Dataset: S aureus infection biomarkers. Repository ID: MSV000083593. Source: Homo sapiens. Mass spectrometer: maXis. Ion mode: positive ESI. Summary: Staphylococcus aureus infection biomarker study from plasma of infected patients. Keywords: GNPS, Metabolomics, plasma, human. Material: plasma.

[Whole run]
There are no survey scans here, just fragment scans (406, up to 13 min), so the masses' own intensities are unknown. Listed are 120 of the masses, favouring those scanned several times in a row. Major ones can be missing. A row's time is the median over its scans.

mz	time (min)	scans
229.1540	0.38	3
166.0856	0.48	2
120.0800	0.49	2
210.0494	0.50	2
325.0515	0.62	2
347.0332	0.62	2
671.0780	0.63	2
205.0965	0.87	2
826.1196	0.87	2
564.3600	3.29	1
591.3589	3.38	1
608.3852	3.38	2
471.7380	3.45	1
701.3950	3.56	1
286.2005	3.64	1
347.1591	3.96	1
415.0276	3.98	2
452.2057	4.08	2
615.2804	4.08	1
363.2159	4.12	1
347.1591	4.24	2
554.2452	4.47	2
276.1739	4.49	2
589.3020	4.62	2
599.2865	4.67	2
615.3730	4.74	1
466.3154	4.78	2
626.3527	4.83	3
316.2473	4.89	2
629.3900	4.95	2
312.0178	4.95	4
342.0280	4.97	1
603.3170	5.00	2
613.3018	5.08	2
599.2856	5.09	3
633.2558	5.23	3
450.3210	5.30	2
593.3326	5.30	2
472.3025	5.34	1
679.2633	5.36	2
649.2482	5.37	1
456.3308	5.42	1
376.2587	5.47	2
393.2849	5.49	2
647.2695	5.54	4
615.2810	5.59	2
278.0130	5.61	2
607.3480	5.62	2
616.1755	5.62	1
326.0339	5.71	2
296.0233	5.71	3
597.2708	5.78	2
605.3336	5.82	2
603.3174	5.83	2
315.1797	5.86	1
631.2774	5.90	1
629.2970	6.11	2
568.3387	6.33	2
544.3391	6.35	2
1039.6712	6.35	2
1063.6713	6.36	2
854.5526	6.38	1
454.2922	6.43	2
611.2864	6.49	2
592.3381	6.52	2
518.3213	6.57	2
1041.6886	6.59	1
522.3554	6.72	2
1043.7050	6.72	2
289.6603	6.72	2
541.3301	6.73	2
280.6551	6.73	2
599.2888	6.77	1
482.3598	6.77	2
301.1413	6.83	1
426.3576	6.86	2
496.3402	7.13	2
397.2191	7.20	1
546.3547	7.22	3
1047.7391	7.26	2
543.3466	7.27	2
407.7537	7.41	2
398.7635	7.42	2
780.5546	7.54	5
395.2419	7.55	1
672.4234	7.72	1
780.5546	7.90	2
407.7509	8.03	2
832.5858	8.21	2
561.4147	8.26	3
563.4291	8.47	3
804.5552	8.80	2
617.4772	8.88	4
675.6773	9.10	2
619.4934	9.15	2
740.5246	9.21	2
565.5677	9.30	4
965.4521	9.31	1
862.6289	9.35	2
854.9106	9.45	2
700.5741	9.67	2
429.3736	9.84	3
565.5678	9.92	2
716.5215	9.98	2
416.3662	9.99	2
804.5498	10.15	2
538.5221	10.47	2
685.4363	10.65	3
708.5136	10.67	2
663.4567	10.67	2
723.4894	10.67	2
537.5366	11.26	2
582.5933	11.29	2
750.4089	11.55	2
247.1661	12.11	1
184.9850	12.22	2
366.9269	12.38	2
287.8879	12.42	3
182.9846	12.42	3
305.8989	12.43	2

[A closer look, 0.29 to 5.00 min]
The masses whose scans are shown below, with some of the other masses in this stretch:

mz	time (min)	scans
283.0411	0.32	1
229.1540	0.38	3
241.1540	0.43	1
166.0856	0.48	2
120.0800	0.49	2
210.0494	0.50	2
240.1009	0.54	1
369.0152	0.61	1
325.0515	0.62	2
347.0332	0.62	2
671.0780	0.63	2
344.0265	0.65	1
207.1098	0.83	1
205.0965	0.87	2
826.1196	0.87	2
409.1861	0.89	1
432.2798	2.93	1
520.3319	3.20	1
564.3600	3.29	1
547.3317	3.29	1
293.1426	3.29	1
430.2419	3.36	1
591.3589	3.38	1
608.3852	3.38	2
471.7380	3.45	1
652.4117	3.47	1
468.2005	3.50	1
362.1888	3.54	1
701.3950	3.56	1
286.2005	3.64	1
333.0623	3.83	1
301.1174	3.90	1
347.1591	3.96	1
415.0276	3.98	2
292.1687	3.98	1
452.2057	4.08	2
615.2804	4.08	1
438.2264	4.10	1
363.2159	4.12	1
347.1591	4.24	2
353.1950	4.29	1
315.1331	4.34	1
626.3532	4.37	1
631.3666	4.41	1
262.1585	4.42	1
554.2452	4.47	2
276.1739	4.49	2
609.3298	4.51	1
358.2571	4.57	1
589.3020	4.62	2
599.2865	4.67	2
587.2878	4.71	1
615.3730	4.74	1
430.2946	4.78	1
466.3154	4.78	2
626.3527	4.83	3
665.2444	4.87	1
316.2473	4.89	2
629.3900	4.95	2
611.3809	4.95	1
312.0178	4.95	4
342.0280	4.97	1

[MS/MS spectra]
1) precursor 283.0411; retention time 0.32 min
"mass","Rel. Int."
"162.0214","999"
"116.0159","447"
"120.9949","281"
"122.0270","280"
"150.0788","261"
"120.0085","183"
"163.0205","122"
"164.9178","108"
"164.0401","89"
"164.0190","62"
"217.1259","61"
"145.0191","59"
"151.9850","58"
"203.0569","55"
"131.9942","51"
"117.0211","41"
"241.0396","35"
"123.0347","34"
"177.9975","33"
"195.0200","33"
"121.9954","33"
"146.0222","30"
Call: [M+H]+ of C8H14N2O5S2, probably n-monoacetylcystine, CC(=O)NC(CSSCC(N)C(=O)O)C(=O)O. Estimated probability 0.70. Class: Carboxylic acids and derivatives.
Assigned peaks:
  116.0159 = C4H6NOS+
  120.9949 = C3H5O3S+
  122.0270 = C3H8NO2S+
  131.9942 = C4H6NS2+
  150.0788 = C8H10N2O+•
  162.0214 = C5H8NO3S+ (*SCC(NC(C)=O)C(=O)O)
  164.0190 = C5H10NOS2+
Candidates for C8H14N2O5S2 [M+H]+, with the chance of each:
  n-monoacetylcystine, CC(=O)NC(CSSCC(N)C(=O)O)C(=O)O, p=70%
  something else, p=30%

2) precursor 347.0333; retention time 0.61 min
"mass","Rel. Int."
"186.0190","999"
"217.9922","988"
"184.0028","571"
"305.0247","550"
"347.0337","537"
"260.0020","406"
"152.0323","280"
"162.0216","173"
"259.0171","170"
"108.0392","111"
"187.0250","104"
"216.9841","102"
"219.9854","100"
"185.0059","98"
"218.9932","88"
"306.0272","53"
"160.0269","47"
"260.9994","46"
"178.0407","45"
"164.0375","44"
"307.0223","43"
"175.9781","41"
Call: Tentatively N,N'-Diacetyl-L-cystine, CC(=O)NC(CSSCC(NC(C)=O)C(=O)O)C(=O)O (C10H16N2O6S2, [M+Na]+). Estimated probability 0.68. Class: Carboxylic acids and derivatives.
Assigned peaks:
  162.0216 = C5H8NO3S+
  164.0375 = C5H10NO3S+
  216.9841 = C4H9O6S2+
  259.0171 = C7H12N2NaO3S2+
  260.9994 = C8H9N2O4S2+
  347.0337 = precursor
Candidates for C10H16N2O6S2 [M+Na]+, with the chance of each:
  N,N'-Diacetyl-L-cystine, CC(=O)NC(CSSCC(NC(C)=O)C(=O)O)C(=O)O, p=68%
  something else, p=32%

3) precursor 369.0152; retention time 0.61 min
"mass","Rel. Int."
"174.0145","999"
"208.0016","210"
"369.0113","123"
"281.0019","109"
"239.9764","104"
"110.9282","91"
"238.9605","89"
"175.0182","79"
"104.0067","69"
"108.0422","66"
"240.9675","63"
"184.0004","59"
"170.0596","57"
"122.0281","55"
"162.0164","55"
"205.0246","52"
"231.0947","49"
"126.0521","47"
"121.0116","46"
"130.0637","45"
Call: Appears at about the same time as scan 2, and the two masses fit one molecule, C10H16N2O6S2, as [M+Na]+ there and [M+2Na-H]+ here. Without that clue: Candidate ion formulas, none certain: C15H8F3N2O4S+, score 0.27.

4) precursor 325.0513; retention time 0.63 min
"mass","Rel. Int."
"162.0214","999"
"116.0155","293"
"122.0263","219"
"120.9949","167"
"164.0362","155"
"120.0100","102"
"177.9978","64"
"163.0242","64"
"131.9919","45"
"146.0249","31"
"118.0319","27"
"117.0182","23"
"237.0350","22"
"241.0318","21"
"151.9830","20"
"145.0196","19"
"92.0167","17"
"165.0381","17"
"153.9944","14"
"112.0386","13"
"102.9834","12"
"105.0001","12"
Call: Comes out with scan 2, and together they fit one molecule, C10H16N2O6S2, as [M+Na]+ there and [M+H]+ here. Level 2: N,N'-Diacetyl-L-cystine | C10H16N2O6S2 | [M+H]+ | CC(=O)NC(CSSCC(NC(C)=O)C(=O)O)C(=O)O. Compound class: Organic acids and derivatives > Carboxylic acids and derivatives.
Assigned peaks:
  112.0386 = C5H6NO2+
  116.0155 = C4H6NOS+
  118.0319 = C4H8NOS+
  120.0100 = C3H6NO2S+
  120.9949 = C3H5O3S+
  122.0263 = C3H8NO2S+
  131.9919 = C3H2NO5+
  153.9944 = C6H4NO2S+
  162.0214 = C5H8NO3S+ (*SCC(NC(C)=O)C(=O)O)
  164.0362 = C5H10NO3S+ (*SCC(NC(C)=O)C(=O)O)
  177.9978 = C5H8NO2S2+
  237.0350 = C7H13N2O3S2+
  241.0318 = C6H13N2O4S2+

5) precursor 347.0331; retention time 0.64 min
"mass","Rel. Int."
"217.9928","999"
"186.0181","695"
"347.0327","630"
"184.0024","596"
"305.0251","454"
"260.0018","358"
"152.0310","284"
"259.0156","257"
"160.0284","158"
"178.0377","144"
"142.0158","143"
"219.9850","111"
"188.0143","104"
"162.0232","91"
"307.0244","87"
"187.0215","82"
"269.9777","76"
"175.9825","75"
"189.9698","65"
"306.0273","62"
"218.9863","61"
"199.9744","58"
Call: Comes out with scan 4, and together they fit one molecule, C10H16N2O6S2, as [M+H]+ there and [M+Na]+ here. Tentatively N,N'-Diacetyl-L-cystine, CC(=O)NC(CSSCC(NC(C)=O)C(=O)O)C(=O)O (C10H16N2O6S2, [M+Na]+). Estimated probability 0.67. Class: Carboxylic acids and derivatives.
Assigned peaks:
  152.0310 = C5H7NNaO3+
  175.9825 = C5H6NO2S2+
  178.0377 = C8H6N2O3+•
  217.9928 = C7H8NO3S2+
  218.9863 = C4H8N2NaO3S2+
  260.0018 = C7H11NNaO4S2+
  305.0251 = C10H13N2O5S2+
  347.0327 = precursor
Candidates for C10H16N2O6S2 [M+Na]+, with the chance of each:
  N,N'-Diacetyl-L-cystine, CC(=O)NC(CSSCC(NC(C)=O)C(=O)O)C(=O)O, p=67%
  something else, p=33%

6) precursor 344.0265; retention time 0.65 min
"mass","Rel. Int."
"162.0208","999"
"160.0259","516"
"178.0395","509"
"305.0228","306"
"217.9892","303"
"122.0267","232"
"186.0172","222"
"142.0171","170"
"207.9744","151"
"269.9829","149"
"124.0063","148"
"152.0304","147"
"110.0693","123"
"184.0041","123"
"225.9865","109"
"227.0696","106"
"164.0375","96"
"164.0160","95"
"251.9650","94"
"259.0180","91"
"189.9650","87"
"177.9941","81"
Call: Candidate ion formulas, none certain: C9H12N3NaO8P+, score 0.27.

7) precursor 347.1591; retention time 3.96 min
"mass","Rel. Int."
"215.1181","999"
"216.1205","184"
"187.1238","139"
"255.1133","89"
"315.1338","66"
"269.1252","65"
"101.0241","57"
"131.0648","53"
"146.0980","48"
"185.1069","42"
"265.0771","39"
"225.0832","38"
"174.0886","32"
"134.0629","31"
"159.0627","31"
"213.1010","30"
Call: Ion C18H23N2O5+, likely [M+H]+ of C18H22N2O5; structure open. Estimated probability 0.88.
Assigned peaks:
  185.1069 = C12H13N2+
  215.1181 = C13H15N2O+
  255.1133 = C15H15N2O2+
  315.1338 = C17H19N2O4+

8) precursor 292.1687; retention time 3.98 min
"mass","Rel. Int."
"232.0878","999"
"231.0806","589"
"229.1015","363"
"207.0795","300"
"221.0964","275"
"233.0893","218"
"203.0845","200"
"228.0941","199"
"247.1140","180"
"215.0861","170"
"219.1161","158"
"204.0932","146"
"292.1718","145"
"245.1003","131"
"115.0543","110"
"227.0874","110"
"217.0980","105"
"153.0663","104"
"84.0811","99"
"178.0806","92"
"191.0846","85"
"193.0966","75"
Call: Ion formula C20H22NO+; adduct and structure open. Estimated probability 0.98.
Assigned peaks:
  84.0811 = C5H10N+
  115.0543 = C9H7+
  191.0846 = C15H11+
  203.0845 = C16H11+
  204.0932 = C16H12+•
  207.0795 = C15H11O+
  215.0861 = C17H11+
  219.1161 = C17H15+
  221.0964 = C16H13O+
  228.0941 = C18H12+•
  229.1015 = C18H13+
  232.0878 = C17H12O+•
  292.1718 = precursor

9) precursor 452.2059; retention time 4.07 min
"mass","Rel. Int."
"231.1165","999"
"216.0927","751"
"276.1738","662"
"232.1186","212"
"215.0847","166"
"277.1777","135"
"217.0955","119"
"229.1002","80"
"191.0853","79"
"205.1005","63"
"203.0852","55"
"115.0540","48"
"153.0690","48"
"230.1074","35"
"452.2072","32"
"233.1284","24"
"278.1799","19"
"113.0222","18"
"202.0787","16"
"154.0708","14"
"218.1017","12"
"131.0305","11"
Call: Tentatively C[N+](C)(CCC=C1c2ccccc2C=Cc2ccccc21)C1OC(C(=O)[O-])C(O)C(O)C1O (C26H29NO6, [M+H]+). Estimated probability 0.61.
Assigned peaks:
  115.0540 = C9H7+
  153.0690 = C12H9+
  191.0853 = C15H11+
  203.0852 = C16H11+
  205.1005 = C16H13+
  215.0847 = C17H11+
  216.0927 = C17H12+•
  229.1002 = C18H13+
  231.1165 = C18H15+
  276.1738 = C20H22N+
  452.2072 = precursor
Candidates for C26H29NO6 [M+H]+, with the chance of each:
  C[N+](C)(CCC=C1c2ccccc2C=Cc2ccccc21)C1OC(C(=O)[O-])C(O)C(O)C1O, p=61%
  something else, p=39%

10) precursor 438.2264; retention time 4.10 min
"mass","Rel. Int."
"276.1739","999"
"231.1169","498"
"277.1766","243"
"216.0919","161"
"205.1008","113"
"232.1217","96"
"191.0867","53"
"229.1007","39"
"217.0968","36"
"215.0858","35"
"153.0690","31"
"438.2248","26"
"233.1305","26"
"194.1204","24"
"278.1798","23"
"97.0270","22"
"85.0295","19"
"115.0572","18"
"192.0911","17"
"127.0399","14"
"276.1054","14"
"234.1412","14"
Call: Ion formula C26H32NO5+; adduct and structure open. Estimated probability 0.94.
Assigned peaks:
  205.1008 = C16H13+
  216.0919 = C17H12+•
  231.1169 = C18H15+
  276.1739 = C20H22N+
  438.2248 = precursor
Candidates for C26H32NO5 [M]+, with the chance of each:
  C[N+](C)(CCC=C1c2ccccc2C=Cc2ccccc21)C1OC(CO)C(O)C(O)C1O (in silico), p=12%
  something else, p=88%

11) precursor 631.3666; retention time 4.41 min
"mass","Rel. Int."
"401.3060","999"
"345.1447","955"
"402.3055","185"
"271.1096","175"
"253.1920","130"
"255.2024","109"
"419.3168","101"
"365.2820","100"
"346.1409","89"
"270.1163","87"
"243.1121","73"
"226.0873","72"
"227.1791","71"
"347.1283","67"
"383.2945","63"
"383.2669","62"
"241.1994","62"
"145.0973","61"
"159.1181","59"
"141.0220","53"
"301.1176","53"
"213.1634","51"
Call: Ion formula C32H55O12+; adduct and structure open. A better scan would help confirm this.

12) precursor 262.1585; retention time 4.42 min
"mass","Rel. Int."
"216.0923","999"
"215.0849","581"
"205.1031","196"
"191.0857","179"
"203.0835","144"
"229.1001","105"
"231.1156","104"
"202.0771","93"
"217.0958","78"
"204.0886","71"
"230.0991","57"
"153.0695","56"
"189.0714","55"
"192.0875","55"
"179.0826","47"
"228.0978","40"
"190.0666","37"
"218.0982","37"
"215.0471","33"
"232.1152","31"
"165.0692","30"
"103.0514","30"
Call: Precursor loses CH5N to 231.1156, C3H9N to 203.0835. Candidate ion formulas, none certain: C19H20N+, score 0.72. If right, neutral C19H19N, [M+H]+. If C19H20N+: fragments: 231.1156 C18H15+, 191.0857 C15H11+, 153.0695 C12H9+.

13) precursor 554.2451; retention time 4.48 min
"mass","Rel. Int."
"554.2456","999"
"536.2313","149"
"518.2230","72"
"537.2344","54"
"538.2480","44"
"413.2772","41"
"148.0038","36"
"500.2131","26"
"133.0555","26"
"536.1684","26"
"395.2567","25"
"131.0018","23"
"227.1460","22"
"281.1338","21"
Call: Precursor loses H2O to 536.2313, 2 H2O to 518.2230, 3 H2O to 500.2131.

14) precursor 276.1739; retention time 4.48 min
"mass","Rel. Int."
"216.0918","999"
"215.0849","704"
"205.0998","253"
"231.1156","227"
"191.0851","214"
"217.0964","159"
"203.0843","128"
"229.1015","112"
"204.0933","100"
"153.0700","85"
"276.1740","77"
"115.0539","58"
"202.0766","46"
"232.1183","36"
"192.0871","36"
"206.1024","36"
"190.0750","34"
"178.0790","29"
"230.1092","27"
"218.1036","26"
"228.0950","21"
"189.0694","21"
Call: Ion formula C20H22N+; adduct and structure open. Estimated probability 1.00. Class: Dibenzocycloheptenes.
Assigned peaks:
  115.0539 = C9H7+
  153.0700 = C12H9+
  191.0851 = C15H11+
  203.0843 = C16H11+
  205.0998 = C16H13+
  216.0918 = C17H12+•
  231.1156 = C18H15+
  276.1740 = precursor

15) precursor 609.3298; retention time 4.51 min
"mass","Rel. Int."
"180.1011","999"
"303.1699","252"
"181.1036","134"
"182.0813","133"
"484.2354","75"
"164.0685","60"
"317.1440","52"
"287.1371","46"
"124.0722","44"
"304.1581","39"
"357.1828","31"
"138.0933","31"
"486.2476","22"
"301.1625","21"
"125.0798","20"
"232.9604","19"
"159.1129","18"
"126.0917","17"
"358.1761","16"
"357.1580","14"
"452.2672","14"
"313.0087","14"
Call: Ion C33H45N4O7+, likely [M+H]+ of C33H44N4O7; structure open. Estimated probability 0.85. Class: Tetrapyrroles and derivatives.
Assigned peaks:
  180.1011 = C10H14NO2+
  182.0813 = C9H12NO3+
  287.1371 = C16H19N2O3+
  303.1699 = C17H23N2O3+
  317.1440 = C12H21N4O6+

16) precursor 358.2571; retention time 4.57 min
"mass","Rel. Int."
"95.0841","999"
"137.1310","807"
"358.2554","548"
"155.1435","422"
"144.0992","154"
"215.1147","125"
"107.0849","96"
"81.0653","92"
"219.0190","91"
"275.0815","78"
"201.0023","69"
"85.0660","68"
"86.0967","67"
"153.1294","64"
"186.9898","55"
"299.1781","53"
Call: Ion C19H36NO5+, likely [M+H]+ of C19H35NO5; structure open. A better scan would help confirm this. Estimated probability 0.71.
Assigned peaks:
  86.0967 = C5H12N+
  107.0849 = C8H11+
  137.1310 = C10H17+
  155.1435 = C10H19O+
  358.2554 = precursor

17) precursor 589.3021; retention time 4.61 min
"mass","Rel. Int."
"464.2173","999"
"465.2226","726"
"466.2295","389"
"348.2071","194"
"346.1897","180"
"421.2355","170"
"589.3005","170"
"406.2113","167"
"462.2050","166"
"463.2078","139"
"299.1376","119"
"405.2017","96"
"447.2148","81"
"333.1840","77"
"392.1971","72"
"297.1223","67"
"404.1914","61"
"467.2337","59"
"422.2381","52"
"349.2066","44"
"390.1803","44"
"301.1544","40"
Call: Ion C33H41N4O6+, likely [M+H]+ of C33H40N4O6; structure open. Estimated probability 0.86. Class: Tetrapyrroles and derivatives.
Assigned peaks:
  297.1223 = C17H17N2O3+
  299.1376 = C17H19N2O3+
  301.1544 = C17H21N2O3+
  333.1840 = C23H25O2+
  346.1897 = C22H24N3O+
  348.2071 = C22H26N3O+
  349.2066 = C14H29N4O6+
  390.1803 = C23H24N3O3+
  405.2017 = C21H29N2O6+
  406.2113 = C24H28N3O3+
  447.2148 = C28H31O5+
  462.2050 = C31H28NO3+
  463.2078 = C28H31O6+
  464.2173 = C26H30N3O5+
  465.2226 = C28H33O6+
  466.2295 = C26H32N3O5+
  589.3005 = precursor
Candidates for C33H40N4O6 [M+H]+, with the chance of each:
  CC=C1C(=CC2=NC(=Cc3[nH]c(CC4NC(=O)C(CC)=C4C)c(C)c3CCC(=O)O)C(CCC(=O)O)=C2C)NC(=O)C1C (in silico), p=13%
  something else, p=87%

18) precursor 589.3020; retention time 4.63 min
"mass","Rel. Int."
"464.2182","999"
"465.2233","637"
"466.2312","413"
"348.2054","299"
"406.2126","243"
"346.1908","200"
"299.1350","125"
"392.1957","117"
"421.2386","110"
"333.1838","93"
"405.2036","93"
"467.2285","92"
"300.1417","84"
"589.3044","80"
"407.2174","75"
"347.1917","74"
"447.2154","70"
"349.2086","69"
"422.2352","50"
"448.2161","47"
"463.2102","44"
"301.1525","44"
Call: Ion C33H41N4O6+, likely [M+H]+ of C33H40N4O6; structure open. Estimated probability 0.86. Class: Tetrapyrroles and derivatives.
Assigned peaks:
  299.1350 = C12H19N4O5+
  301.1525 = C17H21N2O3+
  333.1838 = C23H25O2+
  346.1908 = C22H24N3O+
  348.2054 = C22H26N3O+
  392.1957 = C23H26N3O3+
  447.2154 = C28H31O5+
  463.2102 = C28H31O6+
  465.2233 = C28H33O6+
  466.2312 = C26H32N3O5+
  589.3044 = precursor
Candidates for C33H40N4O6 [M+H]+, with the chance of each:
  CC=C1C(=CC2=NC(=Cc3[nH]c(CC4NC(=O)C(CC)=C4C)c(C)c3CCC(=O)O)C(CCC(=O)O)=C2C)NC(=O)C1C (in silico), p=13%
  something else, p=87%

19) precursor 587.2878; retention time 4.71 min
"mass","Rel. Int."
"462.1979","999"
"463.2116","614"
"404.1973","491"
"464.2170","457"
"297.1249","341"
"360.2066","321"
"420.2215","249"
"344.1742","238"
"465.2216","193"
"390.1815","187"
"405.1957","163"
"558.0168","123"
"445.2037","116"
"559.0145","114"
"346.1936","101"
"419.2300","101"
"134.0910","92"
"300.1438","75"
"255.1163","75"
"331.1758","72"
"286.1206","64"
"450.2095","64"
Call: Best ion formula, uncertain: C33H39N4O6+. Estimated probability 0.74. Class: Tetrapyrroles and derivatives.
Assigned peaks:
  134.0910 = C4H12N3O2+
  255.1163 = C20H15+
  300.1438 = C14H22NO6+
  331.1758 = C17H23N4O3+
  344.1742 = C22H22N3O+
  346.1936 = C24H26O2+•
  360.2066 = C23H26N3O+
  405.1957 = C28H25N2O+
  420.2215 = C22H32N2O6+•
  445.2037 = C31H27NO2+•
  462.1979 = C26H28N3O5+
  463.2116 = C28H31O6+
  464.2170 = C26H30N3O5+
Candidates for C33H38N4O6 [M+H]+, with the chance of each:
  C=CC1=C(C)C(=O)NC1=CC1=NC(=Cc2[nH]c(CC3NC(=O)C(CC)=C3C)c(C)c2CCC(=O)O)C(CCC(=O)O)=C1C (in silico), p=10%
  something else, p=90%

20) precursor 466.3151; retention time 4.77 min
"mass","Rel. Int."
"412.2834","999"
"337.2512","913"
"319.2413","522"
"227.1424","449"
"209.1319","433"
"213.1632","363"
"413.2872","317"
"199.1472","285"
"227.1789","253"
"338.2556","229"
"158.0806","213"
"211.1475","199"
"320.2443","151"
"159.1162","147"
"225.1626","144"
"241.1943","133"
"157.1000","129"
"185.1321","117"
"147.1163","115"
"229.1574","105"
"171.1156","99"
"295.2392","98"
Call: Level 2: glycocholic acid | C26H43NO6 | [M+H]+ | CC(CCC(=O)NCC(=O)O)C1CCC2C3C(O)CC4CC(O)CCC4(C)C3CC(O)C12C. (Lipids and lipid-like molecules > Steroids and steroid derivatives).
Assigned peaks:
  147.1163 = C11H15+
  157.1000 = C12H13+
  158.0806 = C7H12NO3+ (*C(C)CCC(=O)NCC(=O)O)
  159.1162 = C12H15+
  171.1156 = C13H15+
  185.1321 = C14H17+
  199.1472 = C15H19+
  209.1319 = C16H17+
  211.1475 = C16H19+
  213.1632 = C16H21+
  225.1626 = C17H21+
  227.1424 = C16H19O+
  227.1789 = C17H23+
  229.1574 = C16H21O+
  241.1943 = C18H25+
  319.2413 = C24H31+
  337.2512 = C24H33O+
  412.2834 = C26H38NO3+

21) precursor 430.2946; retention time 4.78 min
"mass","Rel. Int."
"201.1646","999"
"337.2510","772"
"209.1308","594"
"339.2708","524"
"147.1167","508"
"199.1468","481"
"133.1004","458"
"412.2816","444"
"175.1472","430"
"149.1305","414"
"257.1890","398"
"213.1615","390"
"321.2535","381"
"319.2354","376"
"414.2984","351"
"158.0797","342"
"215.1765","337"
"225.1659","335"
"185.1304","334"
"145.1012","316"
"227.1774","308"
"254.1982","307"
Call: Comes out with scan 20, and together they fit one molecule, C26H43NO6, as [M+H]+ there and [M+H-2H2O]+ here. That would make the ion C26H40NO4+.
Assigned peaks:
  133.1004 = C10H13+
  145.1012 = C11H13+
  147.1167 = C11H15+
  158.0797 = C7H12NO3+
  175.1472 = C13H19+
  199.1468 = C15H19+
  209.1308 = C16H17+
  227.1774 = C17H23+
  257.1890 = C18H25O+
  337.2510 = C24H33O+
  412.2816 = C26H38NO3+

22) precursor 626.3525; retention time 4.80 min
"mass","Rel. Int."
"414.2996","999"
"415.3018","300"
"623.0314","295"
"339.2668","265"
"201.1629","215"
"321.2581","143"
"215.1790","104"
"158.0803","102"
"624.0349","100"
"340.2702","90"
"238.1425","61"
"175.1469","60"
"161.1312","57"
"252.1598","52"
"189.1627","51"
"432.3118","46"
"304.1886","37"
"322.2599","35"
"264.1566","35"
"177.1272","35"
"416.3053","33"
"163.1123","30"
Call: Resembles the [M+H]+ spectrum of 23-carboxy-7-hydroxy-24-norcholan-3-yl b-D-glucopyranosiduronic acid (CC(CCC(=O)O)C1CCC2C3C(O)CC4CC(OC5OC(C(=O)O)C(O)C(O)C5O)CCC4(C)C3CCC12C, m/z 569.3320); the precursor differs by +C2H3NO. 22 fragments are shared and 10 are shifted. That gives C32H51NO11 ([M+H]+). The scaffold is a hypothesis.
Assigned peaks:
  161.1312 = C12H17+
  175.1469 = C13H19+
  177.1272 = C12H17O+
  189.1627 = C14H21+
  201.1629 = C15H21+
  215.1790 = C16H23+
  238.1425 = C13H20NO3+
  252.1598 = C14H22NO3+
  304.1886 = C18H26NO3+
  321.2581 = C24H33+
  339.2668 = C24H35O+
  414.2996 = C26H40NO3+

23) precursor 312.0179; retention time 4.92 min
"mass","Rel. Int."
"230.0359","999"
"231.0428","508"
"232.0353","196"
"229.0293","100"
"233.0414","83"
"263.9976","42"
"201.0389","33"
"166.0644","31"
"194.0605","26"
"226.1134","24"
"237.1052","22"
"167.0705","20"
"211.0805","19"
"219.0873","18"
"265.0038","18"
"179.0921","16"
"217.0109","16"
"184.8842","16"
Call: Likely 5-Hydroxy Diclofenac, O=C(O)Cc1cc(O)ccc1Nc1c(Cl)cccc1Cl or a close isomer (C14H11Cl2NO3, [M+H]+). Estimated probability 0.89. Class: Benzene and substituted derivatives.
Assigned peaks:
  229.0293 = C13H8ClNO+•
  230.0359 = C13H9ClNO+
  231.0428 = C13H10ClNO+•
  263.9976 = C13H8Cl2NO+

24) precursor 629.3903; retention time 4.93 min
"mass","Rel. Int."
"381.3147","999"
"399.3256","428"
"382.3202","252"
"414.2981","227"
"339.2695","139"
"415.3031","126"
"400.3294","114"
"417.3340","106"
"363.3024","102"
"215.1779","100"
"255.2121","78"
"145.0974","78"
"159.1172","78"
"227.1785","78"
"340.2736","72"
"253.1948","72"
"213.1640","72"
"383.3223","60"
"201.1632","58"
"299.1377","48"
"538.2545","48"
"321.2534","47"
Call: Ion C33H57O11+, likely [M+H]+ of C33H56O11; structure open.

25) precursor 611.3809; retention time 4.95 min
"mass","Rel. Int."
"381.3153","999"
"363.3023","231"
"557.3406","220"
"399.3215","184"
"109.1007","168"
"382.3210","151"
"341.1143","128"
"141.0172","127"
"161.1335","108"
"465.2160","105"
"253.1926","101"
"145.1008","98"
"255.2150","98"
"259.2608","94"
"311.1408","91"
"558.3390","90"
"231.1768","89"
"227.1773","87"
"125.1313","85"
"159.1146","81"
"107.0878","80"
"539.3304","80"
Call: Elutes with scan 24, and together they fit one molecule, C33H56O11, as [M+H]+ there and [M+H-H2O]+ here. That would make the ion C33H55O10+.
Assigned peaks:
  109.1007 = C8H13+
  125.1313 = C9H17+
  141.0172 = C6H5O4+
  145.1008 = C11H13+
  227.1773 = C17H23+
  253.1926 = C19H25+
  259.2608 = C16H35O2+
  311.1408 = C23H19O+
  381.3153 = C27H41O+

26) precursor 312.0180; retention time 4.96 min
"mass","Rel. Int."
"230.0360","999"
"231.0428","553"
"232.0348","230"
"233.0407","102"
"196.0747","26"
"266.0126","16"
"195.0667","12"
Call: 5-Hydroxy Diclofenac, O=C(O)Cc1cc(O)ccc1Nc1c(Cl)cccc1Cl or a close isomer (C14H11Cl2NO3, [M+H]+). Estimated probability 0.92. Class: Benzene and substituted derivatives.
Assigned peaks:
  230.0360 = C13H9ClNO+
  231.0428 = C13H10ClNO+•

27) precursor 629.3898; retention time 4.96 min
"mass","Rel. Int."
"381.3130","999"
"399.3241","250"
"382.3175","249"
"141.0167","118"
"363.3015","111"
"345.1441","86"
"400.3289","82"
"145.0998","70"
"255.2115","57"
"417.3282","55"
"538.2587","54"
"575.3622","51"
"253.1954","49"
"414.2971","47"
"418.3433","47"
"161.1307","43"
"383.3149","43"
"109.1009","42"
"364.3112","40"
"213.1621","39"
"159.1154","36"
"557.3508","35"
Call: Ion C33H57O11+, likely [M+H]+ of C33H56O11; structure open. Some main peaks are unassigned, so the spectrum may be mixed.

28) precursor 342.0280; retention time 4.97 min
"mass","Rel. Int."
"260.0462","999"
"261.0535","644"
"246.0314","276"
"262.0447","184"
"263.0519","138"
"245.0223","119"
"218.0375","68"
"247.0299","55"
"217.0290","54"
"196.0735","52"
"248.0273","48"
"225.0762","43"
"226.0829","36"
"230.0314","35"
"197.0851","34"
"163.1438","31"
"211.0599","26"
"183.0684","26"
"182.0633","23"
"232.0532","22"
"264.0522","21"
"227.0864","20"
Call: Ion C15H14Cl2NO4+, likely [M+H]+ of C15H13Cl2NO4; structure open. Estimated probability 0.97. Class: Benzene and substituted derivatives.
Assigned peaks:
  218.0375 = C12H9ClNO+
  245.0223 = C13H8ClNO2+•
  246.0314 = C13H9ClNO2+
  260.0462 = C14H11ClNO2+
  261.0535 = C14H12ClNO2+•
Candidates for C15H13Cl2NO4 [M+H]+, with the chance of each:
  3'-hydroxy-4'-methoxydiclofenac, COc1cc(Cl)c(Nc2ccccc2CC(=O)O)c(Cl)c1O, p=25%
  COc1cc(Cl)c(Nc2ccc(O)cc2CC(=O)O)c(Cl)c1 (in silico), p=6%
  COc1ccc(Nc2c(Cl)cc(O)cc2Cl)c(CC(=O)O)c1 (in silico), p=5%
  something else, p=64%

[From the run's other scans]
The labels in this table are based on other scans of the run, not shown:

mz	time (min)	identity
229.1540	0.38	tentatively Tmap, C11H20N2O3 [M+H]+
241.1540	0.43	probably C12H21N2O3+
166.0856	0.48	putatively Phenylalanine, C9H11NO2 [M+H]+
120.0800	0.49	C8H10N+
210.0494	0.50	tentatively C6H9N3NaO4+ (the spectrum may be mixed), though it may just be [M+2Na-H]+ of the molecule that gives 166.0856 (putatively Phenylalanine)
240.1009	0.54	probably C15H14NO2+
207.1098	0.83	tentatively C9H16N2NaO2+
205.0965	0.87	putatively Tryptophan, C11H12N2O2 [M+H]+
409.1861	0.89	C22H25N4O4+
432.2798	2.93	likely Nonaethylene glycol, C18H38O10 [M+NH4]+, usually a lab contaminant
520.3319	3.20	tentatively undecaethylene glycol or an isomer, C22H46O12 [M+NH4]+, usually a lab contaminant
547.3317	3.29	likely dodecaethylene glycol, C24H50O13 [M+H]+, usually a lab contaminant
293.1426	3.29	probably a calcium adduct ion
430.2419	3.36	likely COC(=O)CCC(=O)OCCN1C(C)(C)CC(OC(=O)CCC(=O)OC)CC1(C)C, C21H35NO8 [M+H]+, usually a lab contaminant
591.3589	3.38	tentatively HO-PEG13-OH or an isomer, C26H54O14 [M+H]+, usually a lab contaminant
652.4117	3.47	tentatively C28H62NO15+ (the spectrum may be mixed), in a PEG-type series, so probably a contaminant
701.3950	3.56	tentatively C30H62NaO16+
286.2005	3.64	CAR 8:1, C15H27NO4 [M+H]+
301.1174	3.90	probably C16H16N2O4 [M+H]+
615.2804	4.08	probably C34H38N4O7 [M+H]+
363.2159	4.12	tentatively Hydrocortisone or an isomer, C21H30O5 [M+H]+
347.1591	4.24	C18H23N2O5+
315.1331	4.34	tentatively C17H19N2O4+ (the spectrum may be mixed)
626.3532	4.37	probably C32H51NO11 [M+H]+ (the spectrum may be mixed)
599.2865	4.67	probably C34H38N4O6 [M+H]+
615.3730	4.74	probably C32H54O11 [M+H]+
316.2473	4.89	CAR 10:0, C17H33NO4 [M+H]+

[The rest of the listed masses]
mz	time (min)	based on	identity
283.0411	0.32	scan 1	likely n-monoacetylcystine, C8H14N2O5S2 [M+H]+
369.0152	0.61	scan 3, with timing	probably [M+2Na-H]+ of the molecule that gives 325.0515 (putatively N,N'-Diacetyl-L-cystine)
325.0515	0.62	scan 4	putatively N,N'-Diacetyl-L-cystine, C10H16N2O6S2 [M+H]+
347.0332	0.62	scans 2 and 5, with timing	probably [M+Na]+ of the molecule that gives 325.0515 (putatively N,N'-Diacetyl-L-cystine)
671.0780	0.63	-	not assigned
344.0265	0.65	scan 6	not assigned
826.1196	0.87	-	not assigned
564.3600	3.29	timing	probably [M+NH4]+ of the molecule that gives 547.3317 (likely dodecaethylene glycol), usually a lab contaminant
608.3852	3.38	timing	probably [M+NH4]+ of the molecule that gives 591.3589 (tentatively HO-PEG13-OH or an isomer), usually a lab contaminant
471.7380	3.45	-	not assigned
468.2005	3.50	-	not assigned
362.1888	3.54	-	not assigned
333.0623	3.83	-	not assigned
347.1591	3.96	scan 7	probably C18H22N2O5 [M+H]+
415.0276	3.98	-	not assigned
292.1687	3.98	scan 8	C20H22NO+
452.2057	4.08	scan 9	tentatively C[N+](C)(CCC=C1c2ccccc2C=Cc2ccccc21)C1OC(C(=O)[O-])C(O)C(O)C1O, C26H29NO6 [M+H]+
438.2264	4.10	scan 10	C26H32NO5+
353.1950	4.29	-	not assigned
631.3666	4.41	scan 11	probably C32H55O12+
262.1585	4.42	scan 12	not assigned
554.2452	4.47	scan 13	not assigned
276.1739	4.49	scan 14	C20H22N+
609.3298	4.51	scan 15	probably C33H44N4O7 [M+H]+
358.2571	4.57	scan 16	probably C19H35NO5 [M+H]+
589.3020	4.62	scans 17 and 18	probably C33H40N4O6 [M+H]+
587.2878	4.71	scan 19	tentatively C33H39N4O6+
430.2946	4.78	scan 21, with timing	probably [M+H-2H2O]+ of the molecule that gives 466.3154 (putatively glycocholic acid)
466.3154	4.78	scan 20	putatively glycocholic acid, C26H43NO6 [M+H]+
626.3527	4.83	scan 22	probably C32H51NO11 [M+H]+
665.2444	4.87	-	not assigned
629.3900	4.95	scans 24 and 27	probably C33H56O11 [M+H]+
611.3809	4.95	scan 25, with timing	probably [M+H-H2O]+ of the molecule that gives 629.3900 (C33H56O11)
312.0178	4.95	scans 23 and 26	likely 5-Hydroxy Diclofenac or an isomer, C14H11Cl2NO3 [M+H]+
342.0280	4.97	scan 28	probably C15H13Cl2NO4 [M+H]+

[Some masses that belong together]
- At 0.62 min, 3 masses probably come from one molecule, putatively N,N'-Diacetyl-L-cystine (C10H16N2O6S2): 325.0515 [M+H]+, 347.0332 [M+Na]+ and 369.0152 [M+2Na-H]+.
- At 3.29 min, 2 masses probably come from one molecule, likely dodecaethylene glycol (C24H50O13), usually a lab contaminant: 547.3317 [M+H]+ and 564.3600 [M+NH4]+.
- At 3.38 min, 2 masses probably come from one molecule, tentatively HO-PEG13-OH or an isomer (C26H54O14), usually a lab contaminant: 591.3589 [M+H]+ and 608.3852 [M+NH4]+.
- At 4.78 min, 2 masses probably come from one molecule, putatively glycocholic acid (C26H43NO6): 466.3154 [M+H]+ and 430.2946 [M+H-2H2O]+.
- At 4.95 min, 2 masses probably come from one molecule, C33H56O11: 629.3900 [M+H]+ and 611.3809 [M+H-H2O]+.